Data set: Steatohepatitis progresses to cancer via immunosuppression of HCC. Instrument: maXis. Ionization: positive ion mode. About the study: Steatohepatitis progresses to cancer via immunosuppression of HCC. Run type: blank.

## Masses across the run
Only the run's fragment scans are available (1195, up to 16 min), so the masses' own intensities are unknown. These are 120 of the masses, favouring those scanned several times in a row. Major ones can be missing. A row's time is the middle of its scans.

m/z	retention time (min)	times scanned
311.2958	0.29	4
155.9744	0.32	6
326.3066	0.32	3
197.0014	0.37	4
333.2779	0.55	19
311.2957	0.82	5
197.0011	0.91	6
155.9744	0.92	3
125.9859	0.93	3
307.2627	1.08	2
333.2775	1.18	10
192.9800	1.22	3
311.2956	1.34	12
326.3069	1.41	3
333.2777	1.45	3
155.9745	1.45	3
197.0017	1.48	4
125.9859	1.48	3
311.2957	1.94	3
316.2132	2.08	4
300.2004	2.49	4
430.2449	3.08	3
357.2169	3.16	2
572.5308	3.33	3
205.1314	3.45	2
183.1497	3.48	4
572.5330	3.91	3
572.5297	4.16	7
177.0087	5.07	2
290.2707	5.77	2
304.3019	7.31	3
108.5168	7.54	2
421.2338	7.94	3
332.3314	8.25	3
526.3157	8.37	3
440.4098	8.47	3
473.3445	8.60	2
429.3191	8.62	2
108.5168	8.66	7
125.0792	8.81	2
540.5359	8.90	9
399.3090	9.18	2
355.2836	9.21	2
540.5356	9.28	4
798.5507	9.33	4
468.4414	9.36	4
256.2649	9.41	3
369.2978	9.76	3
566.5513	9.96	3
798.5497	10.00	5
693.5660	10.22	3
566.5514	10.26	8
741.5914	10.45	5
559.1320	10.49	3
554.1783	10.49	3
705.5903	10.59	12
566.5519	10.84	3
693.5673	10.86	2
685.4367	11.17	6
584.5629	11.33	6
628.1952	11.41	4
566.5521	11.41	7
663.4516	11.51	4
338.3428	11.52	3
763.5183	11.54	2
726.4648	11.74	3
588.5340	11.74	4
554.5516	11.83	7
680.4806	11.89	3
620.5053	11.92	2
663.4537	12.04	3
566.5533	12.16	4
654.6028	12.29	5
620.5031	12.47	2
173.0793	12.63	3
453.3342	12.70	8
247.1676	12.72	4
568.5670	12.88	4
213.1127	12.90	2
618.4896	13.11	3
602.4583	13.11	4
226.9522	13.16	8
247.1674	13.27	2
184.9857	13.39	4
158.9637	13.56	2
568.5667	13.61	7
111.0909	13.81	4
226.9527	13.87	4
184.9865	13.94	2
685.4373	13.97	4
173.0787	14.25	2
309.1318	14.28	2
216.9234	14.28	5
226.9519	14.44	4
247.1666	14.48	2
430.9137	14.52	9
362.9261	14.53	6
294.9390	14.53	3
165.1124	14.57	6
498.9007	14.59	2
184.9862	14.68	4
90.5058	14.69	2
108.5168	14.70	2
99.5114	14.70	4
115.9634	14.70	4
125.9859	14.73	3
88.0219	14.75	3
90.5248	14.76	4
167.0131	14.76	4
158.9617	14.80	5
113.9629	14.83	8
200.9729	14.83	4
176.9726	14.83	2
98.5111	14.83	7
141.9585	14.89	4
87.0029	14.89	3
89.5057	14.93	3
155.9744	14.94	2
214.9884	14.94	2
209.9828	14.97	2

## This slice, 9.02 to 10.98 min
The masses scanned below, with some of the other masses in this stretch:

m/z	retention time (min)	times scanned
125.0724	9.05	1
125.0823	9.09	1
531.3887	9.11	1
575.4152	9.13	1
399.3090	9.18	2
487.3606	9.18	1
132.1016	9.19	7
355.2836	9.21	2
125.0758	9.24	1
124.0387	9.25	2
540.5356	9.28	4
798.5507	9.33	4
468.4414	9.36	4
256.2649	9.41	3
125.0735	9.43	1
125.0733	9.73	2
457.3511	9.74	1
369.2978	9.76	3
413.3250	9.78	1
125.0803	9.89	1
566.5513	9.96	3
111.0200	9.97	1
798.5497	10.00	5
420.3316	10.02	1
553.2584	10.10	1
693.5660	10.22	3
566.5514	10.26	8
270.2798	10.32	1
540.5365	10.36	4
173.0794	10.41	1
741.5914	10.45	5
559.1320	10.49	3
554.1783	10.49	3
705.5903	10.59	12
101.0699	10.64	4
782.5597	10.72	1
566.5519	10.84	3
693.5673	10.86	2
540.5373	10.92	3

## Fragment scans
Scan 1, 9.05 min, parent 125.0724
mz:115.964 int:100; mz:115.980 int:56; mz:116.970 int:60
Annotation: Best ion formula, uncertain: C6H9N2O+. A better scan would help confirm this.

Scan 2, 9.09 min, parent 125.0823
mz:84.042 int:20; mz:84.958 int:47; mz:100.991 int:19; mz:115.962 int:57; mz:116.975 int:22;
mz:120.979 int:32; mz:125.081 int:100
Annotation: Best ion formula, uncertain: C5H9N4+. A better scan would help confirm this.

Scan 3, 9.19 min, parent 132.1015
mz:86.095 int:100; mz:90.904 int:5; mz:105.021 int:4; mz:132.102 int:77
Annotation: [M+H]+ of C6H13NO2; a weak lead is Leucine, CC(C)CC(N)C(=O)O or something close to it. A better scan would help confirm this.
Peaks:
  132.102 C6H14NO2+ precursor
  86.095 C5H12N+ loss of CH2O2

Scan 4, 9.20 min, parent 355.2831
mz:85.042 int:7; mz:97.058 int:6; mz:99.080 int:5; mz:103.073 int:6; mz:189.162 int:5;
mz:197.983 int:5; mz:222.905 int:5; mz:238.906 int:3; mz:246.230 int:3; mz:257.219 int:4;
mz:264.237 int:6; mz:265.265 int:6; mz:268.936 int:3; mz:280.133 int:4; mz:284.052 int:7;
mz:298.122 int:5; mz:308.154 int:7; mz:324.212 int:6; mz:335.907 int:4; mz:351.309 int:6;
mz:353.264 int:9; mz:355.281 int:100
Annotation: Ion formula C21H39O4+; adduct and structure open. A better scan would help confirm this.

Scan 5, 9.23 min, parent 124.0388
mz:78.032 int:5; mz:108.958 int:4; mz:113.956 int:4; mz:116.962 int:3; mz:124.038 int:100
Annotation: Ion formula C6H6NO2+; adduct and structure open. A better scan would help confirm this.

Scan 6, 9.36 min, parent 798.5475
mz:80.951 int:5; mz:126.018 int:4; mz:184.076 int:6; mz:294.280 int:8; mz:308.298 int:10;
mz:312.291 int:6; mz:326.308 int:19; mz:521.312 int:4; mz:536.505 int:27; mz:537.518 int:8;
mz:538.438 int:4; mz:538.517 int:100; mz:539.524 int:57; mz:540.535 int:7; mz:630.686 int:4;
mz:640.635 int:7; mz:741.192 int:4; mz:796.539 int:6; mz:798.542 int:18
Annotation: Likely the lipid PI-Cer 34:0;O3 (C40H80NO12P, [M+H]+).
Peaks:
  540.535 C34H70NO3+
  538.517 C34H68NO3+
  536.505 C34H66NO3+
  521.312 C22H50O11P+
  326.308 C20H40NO2+
  312.291 C19H38NO2+
  294.280 C19H36NO+
  184.076 C12H10NO+
  126.018 C5H4NO3+

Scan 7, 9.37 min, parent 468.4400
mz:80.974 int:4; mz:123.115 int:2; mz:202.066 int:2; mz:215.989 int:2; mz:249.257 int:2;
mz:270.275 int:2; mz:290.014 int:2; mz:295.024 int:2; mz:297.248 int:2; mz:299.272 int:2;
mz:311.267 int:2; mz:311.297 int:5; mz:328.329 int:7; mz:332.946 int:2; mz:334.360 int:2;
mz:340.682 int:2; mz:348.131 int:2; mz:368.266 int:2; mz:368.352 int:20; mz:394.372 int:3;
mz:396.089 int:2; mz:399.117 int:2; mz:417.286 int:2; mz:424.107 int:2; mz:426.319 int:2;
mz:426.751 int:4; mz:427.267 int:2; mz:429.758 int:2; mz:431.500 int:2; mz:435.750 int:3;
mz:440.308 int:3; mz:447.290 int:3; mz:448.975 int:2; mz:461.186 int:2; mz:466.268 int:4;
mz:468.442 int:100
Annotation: Best ion formula, uncertain: C29H58NO3+.

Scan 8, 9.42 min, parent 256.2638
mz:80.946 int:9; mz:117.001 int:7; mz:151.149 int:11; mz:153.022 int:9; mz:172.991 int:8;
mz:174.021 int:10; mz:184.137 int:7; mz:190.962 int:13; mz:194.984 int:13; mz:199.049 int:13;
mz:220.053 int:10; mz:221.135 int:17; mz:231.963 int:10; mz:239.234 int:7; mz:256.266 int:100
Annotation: Best ion formula, uncertain: C16H34NO+. A better scan would help confirm this.

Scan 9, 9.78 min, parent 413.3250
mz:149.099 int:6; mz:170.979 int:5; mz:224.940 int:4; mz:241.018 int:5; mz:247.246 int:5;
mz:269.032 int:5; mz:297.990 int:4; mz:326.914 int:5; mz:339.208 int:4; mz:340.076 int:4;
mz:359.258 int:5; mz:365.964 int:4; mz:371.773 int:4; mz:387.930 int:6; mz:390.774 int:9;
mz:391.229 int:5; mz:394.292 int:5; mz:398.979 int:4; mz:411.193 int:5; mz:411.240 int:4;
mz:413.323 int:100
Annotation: Best ion formula, uncertain: C22H46NaO5+. Another ion of the same compound would help confirm this.

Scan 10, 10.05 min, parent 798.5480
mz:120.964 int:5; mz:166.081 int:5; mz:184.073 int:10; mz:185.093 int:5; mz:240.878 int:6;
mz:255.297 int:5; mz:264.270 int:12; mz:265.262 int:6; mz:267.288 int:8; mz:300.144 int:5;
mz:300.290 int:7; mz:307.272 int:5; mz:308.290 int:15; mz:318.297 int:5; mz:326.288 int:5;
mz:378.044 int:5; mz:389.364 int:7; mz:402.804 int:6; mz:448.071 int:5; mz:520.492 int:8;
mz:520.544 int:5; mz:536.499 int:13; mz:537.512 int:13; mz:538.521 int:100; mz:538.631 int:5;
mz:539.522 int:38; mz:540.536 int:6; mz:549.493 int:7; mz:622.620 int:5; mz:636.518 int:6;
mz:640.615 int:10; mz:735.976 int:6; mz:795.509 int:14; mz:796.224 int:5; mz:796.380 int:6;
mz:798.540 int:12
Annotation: Likely the lipid PI-Cer 34:0;O3 (C40H80NO12P, [M+H]+).
Peaks:
  798.540 C40H81NO12P+ precursor
  549.493 C35H65O4+
  540.536 C34H70NO3+
  539.522 C38H67O+
  538.521 C34H68NO3+
  520.544 C35H70NO+
  520.492 C37H62N+
  389.364 C23H49O4+
  318.297 C18H40NO3+
  300.290 C18H38NO2+
  300.144 C14H22NO6+
  264.270 C18H34N+
  185.093 C6H18O4P+
  184.073 C5H15NO4P+

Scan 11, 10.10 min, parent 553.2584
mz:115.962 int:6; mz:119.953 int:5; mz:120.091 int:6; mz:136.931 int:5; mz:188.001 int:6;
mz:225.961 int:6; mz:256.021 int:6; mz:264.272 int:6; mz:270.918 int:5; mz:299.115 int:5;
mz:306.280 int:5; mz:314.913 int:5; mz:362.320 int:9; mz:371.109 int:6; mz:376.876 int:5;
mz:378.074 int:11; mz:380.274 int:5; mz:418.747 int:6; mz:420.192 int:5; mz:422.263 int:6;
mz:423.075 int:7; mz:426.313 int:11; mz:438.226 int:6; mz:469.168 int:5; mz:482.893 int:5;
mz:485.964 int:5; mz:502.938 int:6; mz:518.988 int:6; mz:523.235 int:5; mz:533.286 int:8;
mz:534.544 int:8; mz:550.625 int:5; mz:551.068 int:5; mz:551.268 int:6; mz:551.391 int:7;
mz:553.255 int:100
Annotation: Best ion formula, uncertain: C33H38NaO6+. Another ion of the same compound would help confirm this.

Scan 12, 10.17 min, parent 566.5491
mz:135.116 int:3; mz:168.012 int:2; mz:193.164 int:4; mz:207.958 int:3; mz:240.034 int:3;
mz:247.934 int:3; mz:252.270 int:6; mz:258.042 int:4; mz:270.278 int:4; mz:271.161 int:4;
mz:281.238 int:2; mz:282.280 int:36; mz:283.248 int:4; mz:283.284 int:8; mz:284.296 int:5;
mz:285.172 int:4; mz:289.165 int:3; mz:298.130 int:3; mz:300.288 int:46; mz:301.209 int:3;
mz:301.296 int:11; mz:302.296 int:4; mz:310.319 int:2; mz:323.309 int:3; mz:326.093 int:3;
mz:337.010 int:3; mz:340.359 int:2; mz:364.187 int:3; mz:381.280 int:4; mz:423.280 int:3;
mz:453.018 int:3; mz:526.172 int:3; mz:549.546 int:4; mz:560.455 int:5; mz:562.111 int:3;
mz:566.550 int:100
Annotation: Best ion formula, uncertain: C36H72NO3+.
Peaks:
  566.550 C36H72NO3+ precursor
  340.359 C22H46NO+
  300.288 C18H38NO2+
  284.296 C18H38NO+
  282.280 C18H36NO+
  270.278 C17H36NO+
  252.270 C17H34N+
  135.116 C10H15+
Candidates for C36H71NO3 [M+H]+, with the chance of each:
  CCCCCCCCCCCCCCCCCC(=O)NCCCCCCCCCCCCCCCCCC(=O)O: 0.20
  something else: 0.80

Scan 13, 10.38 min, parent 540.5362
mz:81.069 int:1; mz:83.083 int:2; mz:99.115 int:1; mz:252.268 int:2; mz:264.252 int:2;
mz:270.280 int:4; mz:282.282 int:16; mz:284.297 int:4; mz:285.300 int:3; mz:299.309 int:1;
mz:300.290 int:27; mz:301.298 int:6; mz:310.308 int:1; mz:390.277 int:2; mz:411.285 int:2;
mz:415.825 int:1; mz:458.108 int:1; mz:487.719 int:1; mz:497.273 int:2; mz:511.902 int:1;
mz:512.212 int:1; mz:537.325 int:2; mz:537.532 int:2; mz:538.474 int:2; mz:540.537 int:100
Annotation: Best ion formula, uncertain: C34H70NO3+. A better scan would help confirm this.
Peaks:
  540.537 C34H70NO3+ precursor
  310.308 C20H40NO+
  300.290 C18H38NO2+
  284.297 C18H38NO+
  270.280 C17H36NO+
  252.268 C17H34N+
  81.069 C6H9+

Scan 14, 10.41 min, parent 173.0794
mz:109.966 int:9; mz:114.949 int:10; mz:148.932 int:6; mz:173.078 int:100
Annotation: Likely inorganic or metal-containing ion. A better scan would help confirm this.

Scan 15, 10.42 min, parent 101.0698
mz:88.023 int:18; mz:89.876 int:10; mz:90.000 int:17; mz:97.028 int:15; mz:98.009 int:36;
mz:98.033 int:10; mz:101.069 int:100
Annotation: Best ion formula, uncertain: C4H9N2O+. A better scan would help confirm this.

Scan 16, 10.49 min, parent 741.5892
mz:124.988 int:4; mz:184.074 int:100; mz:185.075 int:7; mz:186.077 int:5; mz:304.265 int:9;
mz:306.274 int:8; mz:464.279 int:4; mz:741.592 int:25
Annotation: Best ion formula, uncertain: C42H82N2O6P+.
Peaks:
  741.592 C42H82N2O6P+ precursor
  304.265 C20H34NO+

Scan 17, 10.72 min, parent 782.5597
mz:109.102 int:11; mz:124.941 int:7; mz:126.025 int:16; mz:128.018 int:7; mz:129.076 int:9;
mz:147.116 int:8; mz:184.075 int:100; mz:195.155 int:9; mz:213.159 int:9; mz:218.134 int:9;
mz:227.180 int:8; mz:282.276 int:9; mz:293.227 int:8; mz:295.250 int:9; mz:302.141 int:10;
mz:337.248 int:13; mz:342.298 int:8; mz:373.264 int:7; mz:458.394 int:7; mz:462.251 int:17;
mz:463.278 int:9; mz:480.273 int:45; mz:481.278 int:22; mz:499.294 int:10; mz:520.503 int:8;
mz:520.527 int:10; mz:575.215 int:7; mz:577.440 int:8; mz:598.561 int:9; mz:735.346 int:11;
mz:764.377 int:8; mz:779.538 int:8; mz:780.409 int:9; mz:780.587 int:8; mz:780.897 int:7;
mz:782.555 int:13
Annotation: Best ion formula, uncertain: C42H82NNaO8P+. A better scan would help confirm this.
Peaks:
  458.394 C28H53NNaO2+
  342.298 C20H40NO3+
  293.227 C22H29+
  282.276 C18H36NO+
  227.180 C17H23+
  109.102 C8H13+

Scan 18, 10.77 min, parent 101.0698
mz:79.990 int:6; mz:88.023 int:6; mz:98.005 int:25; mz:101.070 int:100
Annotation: Best ion formula, uncertain: C4H9N2O+. A better scan would help confirm this.

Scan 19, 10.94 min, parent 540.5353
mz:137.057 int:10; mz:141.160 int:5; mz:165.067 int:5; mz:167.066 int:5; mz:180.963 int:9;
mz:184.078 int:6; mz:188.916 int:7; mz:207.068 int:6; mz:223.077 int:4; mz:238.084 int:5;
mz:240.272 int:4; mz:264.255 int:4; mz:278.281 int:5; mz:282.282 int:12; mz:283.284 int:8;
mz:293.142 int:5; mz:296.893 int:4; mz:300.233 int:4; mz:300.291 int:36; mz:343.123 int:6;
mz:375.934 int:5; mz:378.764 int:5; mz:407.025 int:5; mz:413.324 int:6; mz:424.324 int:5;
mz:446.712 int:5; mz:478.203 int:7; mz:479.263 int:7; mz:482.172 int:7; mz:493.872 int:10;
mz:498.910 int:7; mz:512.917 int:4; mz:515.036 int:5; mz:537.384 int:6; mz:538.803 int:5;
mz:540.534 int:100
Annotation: Best ion formula, uncertain: C34H70NO3+.

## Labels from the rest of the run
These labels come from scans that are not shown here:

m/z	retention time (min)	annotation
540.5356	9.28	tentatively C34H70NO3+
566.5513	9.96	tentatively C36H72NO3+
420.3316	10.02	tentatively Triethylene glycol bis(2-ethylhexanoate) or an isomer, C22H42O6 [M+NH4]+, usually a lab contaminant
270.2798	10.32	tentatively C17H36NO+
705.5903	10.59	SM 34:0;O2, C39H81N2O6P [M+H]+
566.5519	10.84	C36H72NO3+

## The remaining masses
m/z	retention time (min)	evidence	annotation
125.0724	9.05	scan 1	tentatively C6H9N2O+
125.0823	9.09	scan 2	tentatively C5H9N4+
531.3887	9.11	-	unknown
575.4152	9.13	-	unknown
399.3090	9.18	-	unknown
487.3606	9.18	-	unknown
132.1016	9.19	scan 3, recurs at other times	tentatively Leucine or an isomer, C6H13NO2 [M+H]+ (perhaps background, or a peak's tail)
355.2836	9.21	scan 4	probably C21H39O4+
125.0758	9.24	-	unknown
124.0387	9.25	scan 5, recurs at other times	probably C6H6NO2+ (perhaps background, or a peak's tail)
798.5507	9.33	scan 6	likely PI-Cer 34:0;O3, C40H80NO12P [M+H]+
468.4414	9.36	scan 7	tentatively C29H58NO3+
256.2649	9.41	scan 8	tentatively C16H34NO+
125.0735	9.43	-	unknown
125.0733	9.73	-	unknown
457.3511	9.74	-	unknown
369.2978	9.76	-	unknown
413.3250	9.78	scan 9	tentatively C22H46NaO5+
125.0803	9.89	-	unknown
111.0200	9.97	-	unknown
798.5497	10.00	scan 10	likely PI-Cer 34:0;O3, C40H80NO12P [M+H]+
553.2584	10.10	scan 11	tentatively C33H38NaO6+
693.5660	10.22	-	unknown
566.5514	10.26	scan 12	tentatively C36H72NO3+
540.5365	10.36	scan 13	tentatively C34H70NO3+
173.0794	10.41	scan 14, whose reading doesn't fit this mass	unknown
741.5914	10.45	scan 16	tentatively C42H82N2O6P+
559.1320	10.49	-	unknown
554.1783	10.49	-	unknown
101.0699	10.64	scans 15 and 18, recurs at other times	tentatively C4H9N2O+ (perhaps background, or a peak's tail)
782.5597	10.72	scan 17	tentatively C42H82NNaO8P+
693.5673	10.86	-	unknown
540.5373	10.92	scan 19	tentatively C34H70NO3+